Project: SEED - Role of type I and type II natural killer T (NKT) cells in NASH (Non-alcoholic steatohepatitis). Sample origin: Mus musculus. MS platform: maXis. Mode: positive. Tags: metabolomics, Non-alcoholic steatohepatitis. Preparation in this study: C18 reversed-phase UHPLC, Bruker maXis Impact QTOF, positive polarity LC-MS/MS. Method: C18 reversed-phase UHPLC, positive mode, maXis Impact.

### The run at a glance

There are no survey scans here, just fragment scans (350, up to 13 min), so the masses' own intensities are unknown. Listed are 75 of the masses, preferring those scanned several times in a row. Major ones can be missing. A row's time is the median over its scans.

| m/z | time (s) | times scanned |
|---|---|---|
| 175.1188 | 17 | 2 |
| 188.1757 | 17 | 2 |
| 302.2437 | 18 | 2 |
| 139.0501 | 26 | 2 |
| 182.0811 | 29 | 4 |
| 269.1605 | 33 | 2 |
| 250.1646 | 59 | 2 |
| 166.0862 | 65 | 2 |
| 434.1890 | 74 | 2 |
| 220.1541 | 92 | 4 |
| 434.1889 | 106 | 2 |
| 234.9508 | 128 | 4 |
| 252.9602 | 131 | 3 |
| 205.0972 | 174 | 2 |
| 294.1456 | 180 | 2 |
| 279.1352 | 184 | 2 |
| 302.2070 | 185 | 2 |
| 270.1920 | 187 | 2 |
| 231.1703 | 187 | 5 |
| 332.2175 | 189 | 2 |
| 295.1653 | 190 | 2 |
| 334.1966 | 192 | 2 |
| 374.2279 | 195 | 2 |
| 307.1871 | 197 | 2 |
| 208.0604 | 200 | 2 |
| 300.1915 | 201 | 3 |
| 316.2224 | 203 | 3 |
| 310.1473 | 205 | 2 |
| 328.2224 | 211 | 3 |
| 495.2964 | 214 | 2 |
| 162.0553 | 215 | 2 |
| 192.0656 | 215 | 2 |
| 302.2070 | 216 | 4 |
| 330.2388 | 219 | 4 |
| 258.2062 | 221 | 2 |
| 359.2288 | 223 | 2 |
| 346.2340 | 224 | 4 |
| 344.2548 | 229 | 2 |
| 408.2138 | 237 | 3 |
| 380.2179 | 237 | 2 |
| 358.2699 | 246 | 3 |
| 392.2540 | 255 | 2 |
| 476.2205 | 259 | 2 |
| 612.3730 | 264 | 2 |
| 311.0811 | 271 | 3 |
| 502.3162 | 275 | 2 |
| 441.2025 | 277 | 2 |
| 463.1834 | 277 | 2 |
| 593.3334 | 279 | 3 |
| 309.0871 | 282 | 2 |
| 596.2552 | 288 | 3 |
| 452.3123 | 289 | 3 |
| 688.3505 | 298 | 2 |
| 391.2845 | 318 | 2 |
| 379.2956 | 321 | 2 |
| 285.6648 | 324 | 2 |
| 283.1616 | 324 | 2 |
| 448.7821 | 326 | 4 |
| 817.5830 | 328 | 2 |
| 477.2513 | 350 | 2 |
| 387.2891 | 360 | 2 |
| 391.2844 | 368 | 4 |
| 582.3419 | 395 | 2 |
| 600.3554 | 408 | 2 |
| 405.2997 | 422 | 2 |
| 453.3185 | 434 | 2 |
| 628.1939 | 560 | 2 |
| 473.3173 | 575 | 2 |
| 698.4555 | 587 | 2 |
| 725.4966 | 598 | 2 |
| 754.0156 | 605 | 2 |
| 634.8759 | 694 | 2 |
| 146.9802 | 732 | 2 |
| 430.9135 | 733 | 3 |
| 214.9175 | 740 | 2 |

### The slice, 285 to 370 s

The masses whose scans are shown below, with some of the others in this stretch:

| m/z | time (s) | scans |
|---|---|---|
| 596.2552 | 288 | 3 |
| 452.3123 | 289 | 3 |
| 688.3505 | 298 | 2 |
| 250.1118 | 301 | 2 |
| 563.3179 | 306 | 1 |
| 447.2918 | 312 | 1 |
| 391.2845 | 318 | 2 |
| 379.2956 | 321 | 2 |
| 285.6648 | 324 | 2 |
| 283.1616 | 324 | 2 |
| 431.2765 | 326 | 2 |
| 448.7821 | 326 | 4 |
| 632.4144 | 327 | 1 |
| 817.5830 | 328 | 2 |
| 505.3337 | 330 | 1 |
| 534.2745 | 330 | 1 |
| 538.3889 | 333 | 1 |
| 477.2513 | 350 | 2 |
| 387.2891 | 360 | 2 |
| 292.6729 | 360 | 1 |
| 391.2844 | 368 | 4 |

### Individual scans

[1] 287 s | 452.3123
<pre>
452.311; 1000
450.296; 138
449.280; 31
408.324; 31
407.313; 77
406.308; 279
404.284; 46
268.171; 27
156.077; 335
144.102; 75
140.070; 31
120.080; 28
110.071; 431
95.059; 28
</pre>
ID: Ion C24H42N3O5+, likely [M+H]+ of C24H41N3O5; structure open. Class: Carboxylic acids and derivatives.
Peak assignments: 452.311 C24H42N3O5+ precursor; 156.077 C6H10N3O2+; 144.102 C7H14NO2+; 140.070 C7H10NO2+; 110.071 C5H8N3+
Structure candidates for C24H41N3O5 [M+H]+, most likely first: 0.12 O=C(O)CCCCCCCCCCCCCCCCC(=O)NC(Cc1cnc[nH]1)C(=O)O (in silico); 0.04 O=C(CCCCCCCC1OC1CCCCCCCCO)NC(Cc1cnc[nH]1)C(=O)O (in silico); 0.84 not listed

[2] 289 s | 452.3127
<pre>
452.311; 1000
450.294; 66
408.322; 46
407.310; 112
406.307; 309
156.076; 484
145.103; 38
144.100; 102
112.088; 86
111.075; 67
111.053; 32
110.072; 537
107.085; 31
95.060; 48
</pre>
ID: Ion C24H42N3O5+, likely [M+H]+ of C24H41N3O5; structure open. This scan alone may not settle the call.
Peak assignments: 452.311 C24H42N3O5+ precursor; 408.322 C23H42N3O3+ loss of CO2; 406.307 C23H40N3O3+ loss of CH2O2; 156.076 C6H10N3O2+; 112.088 C5H10N3+; 110.072 C5H8N3+; 107.085 C8H11+; 95.060 C5H7N2+
Structure candidates for C24H41N3O5 [M+H]+, most likely first: 0.15 O=C(O)CCCCCCCCCCCCCCCCC(=O)NC(Cc1cnc[nH]1)C(=O)O (in silico); 0.85 not listed

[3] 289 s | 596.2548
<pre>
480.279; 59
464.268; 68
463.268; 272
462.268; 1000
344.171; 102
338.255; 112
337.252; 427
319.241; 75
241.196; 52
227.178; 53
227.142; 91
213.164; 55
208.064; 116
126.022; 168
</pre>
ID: The ion is C26H46NO10S2+.

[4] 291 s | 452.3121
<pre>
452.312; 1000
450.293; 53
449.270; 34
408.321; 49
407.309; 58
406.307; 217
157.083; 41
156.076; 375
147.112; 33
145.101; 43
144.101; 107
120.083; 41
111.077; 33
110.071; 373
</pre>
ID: Ion C24H42N3O5+, likely [M+H]+ of C24H41N3O5; structure open. Class: Carboxylic acids and derivatives.
Peak assignments: 452.312 C24H42N3O5+ precursor; 406.307 C23H40N3O3+ loss of CH2O2; 156.076 C6H10N3O2+; 147.112 C6H15N2O2+; 145.101 C11H13+; 144.101 C7H14NO2+; 110.071 C5H8N3+
Structure candidates for C24H41N3O5 [M+H]+, most likely first: 0.12 O=C(O)CCCCCCCCCCCCCCCCC(=O)NC(Cc1cnc[nH]1)C(=O)O (in silico); 0.04 O=C(CCCCCCCC1OC1CCCCCCCCO)NC(Cc1cnc[nH]1)C(=O)O (in silico); 0.84 not listed

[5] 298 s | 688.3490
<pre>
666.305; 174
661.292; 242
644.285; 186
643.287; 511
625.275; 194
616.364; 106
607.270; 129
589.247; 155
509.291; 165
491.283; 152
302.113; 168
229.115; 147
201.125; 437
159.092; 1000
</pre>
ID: Small ions: 159.092 C10H11N2+. Commonly read as 159.092 (tryptophan immonium), though other structures fit.

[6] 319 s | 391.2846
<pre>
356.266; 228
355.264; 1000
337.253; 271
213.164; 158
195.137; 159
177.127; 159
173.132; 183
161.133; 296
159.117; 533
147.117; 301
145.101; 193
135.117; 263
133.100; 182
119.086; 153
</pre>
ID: Ion C24H39O4+, likely [M+H]+ of C24H38O4; structure open. Class: Steroids and steroid derivatives.
Peak assignments: 355.264 C24H35O2+ loss of 2 H2O; 337.253 C24H33O+ loss of 3 H2O; 213.164 C16H21+; 195.137 C12H19O2+; 177.127 C12H17O+; 173.132 C13H17+; 161.133 C12H17+; 159.117 C12H15+; 147.117 C11H15+; 145.101 C11H13+; 135.117 C10H15+; 133.100 C10H13+; 119.086 C9H11+
Structure candidates, most likely first: 0.16 CC(CCC(=O)O)C1CCC2C3CC(=O)C4CC(O)CCC4(C)C3CCC12C as [M+H]+; 0.06 3beta,7beta-Dihydroxychol-5-en-24-oic Acid, CC(CCC(=O)O)C1CCC2C3C(O)C=C4CC(O)CCC4(C)C3CCC12C as [M+H]+; 0.04 Muricholic acid, CC(CCC(=O)O)C1CCC2C3C(O)C(O)C4CC(O)CCC4(C)C3CCC12C as [M+H-H2O]+; 0.04 12alpha-hydroxy-3-oxo-5beta-cholan-24-oate, CC(CCC(=O)O)C1CCC2C3CCC4CC(=O)CCC4(C)C3CC(O)C12C as [M+H]+; 0.70 not listed

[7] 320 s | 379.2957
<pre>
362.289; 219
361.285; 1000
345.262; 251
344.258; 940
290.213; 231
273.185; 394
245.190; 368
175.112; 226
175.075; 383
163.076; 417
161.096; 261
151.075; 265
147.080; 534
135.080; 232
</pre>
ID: Tentative composition C22H39N2O3+.
Peak assignments: 361.285 C22H37N2O2+ loss of H2O; 344.258 C22H34NO2+ loss of H2O + NH3; 245.190 C17H25O+; 175.112 C12H15O+; 175.075 C11H11O2+; 163.076 C10H11O2+; 161.096 C11H13O+; 151.075 C9H11O2+; 147.080 C10H11O+; 135.080 C9H11O+

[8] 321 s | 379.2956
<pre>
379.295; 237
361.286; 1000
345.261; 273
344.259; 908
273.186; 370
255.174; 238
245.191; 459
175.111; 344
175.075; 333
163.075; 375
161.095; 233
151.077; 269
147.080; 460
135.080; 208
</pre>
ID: Ion C22H39N2O3+, likely [M+H]+ of C22H38N2O3; structure open.
Peak assignments: 379.295 C22H39N2O3+ precursor; 361.286 C22H37N2O2+ loss of H2O; 344.259 C22H34NO2+ loss of H2O + NH3; 245.191 C17H25O+; 175.111 C12H15O+; 175.075 C11H11O2+; 163.075 C10H11O2+; 161.095 C11H13O+; 147.080 C10H11O+; 135.080 C9H11O+

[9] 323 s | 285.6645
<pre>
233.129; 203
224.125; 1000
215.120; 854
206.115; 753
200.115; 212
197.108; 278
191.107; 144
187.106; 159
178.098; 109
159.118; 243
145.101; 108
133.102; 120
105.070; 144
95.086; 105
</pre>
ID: Not annotated.

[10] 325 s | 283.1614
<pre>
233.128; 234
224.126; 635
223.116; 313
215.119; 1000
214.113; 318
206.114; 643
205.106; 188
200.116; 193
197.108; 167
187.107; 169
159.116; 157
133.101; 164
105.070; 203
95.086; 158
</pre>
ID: Small ions: 95.086 C7H11+.

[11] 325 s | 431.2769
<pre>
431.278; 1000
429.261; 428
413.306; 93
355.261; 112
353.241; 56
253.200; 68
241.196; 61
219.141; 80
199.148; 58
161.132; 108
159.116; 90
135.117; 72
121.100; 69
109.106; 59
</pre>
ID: The ion is C24H40NaO5+.

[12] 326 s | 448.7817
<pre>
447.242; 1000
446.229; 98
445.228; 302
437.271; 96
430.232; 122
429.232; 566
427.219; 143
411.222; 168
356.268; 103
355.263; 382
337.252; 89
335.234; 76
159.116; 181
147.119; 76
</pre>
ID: Small ions: 159.116 C12H15+.

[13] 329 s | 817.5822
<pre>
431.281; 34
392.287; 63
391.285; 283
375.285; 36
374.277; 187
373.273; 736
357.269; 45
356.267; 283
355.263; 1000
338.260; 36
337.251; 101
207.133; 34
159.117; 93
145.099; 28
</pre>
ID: The ion is C48H81O10+. Class: Steroids and steroid derivatives.
Peak assignments: 391.285 C24H39O4+; 373.273 C24H37O3+; 355.263 C24H35O2+; 159.117 C12H15+

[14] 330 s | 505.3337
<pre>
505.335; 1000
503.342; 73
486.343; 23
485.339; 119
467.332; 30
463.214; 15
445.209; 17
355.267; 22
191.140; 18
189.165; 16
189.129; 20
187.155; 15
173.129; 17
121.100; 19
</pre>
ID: Tentative composition C30H47O6+. The selected precursor is its M+2 isotope peak.

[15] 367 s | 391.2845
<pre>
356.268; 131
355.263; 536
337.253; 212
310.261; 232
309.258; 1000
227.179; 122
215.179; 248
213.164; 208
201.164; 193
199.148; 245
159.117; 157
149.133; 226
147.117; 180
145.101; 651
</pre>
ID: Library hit: 12-Ketolithocholic acid; C24H38O4; [M+H]+; CC(CCC(=O)O)C1CCC2C3CCC4CC(O)CCC4(C)C3CC(=O)C12C. (Lipids and lipid-like molecules / Steroids and steroid derivatives).
Peak assignments: 355.263 C24H35O2+ loss of 2 H2O; 337.253 C24H33O+ loss of 3 H2O; 309.258 C23H33+; 227.179 C17H23+; 215.179 C16H23+; 213.164 C16H21+; 201.164 C15H21+; 199.148 C15H19+; 159.117 C12H15+; 149.133 C11H17+; 147.117 C11H15+; 145.101 C11H13+

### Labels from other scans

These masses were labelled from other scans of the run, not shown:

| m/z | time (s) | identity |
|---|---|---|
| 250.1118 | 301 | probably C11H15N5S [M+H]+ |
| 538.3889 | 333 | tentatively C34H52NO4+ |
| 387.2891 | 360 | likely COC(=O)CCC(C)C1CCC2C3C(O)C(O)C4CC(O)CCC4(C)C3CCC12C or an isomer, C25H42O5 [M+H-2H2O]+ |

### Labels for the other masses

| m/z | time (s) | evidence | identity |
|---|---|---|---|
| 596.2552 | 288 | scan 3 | probably C26H46NO10S2+ |
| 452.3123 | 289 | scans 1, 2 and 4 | probably C24H41N3O5 [M+H]+ |
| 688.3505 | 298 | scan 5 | unassigned |
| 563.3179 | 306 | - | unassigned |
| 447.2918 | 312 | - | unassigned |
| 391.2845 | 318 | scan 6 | probably C24H38O4 [M+H]+ |
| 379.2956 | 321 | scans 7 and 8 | probably C22H38N2O3 [M+H]+ |
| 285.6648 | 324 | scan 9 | unassigned |
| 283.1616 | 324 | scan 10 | unassigned |
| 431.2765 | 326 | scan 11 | probably C24H40NaO5+ |
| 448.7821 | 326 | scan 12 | unassigned |
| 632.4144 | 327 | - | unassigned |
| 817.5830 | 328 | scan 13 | C48H81O10+ |
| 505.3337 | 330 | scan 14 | perhaps an isotope peak of C30H47O6+ |
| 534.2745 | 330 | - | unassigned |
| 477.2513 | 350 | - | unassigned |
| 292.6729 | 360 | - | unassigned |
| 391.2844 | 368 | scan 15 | putatively 12-Ketolithocholic acid, C24H38O4 [M+H]+ |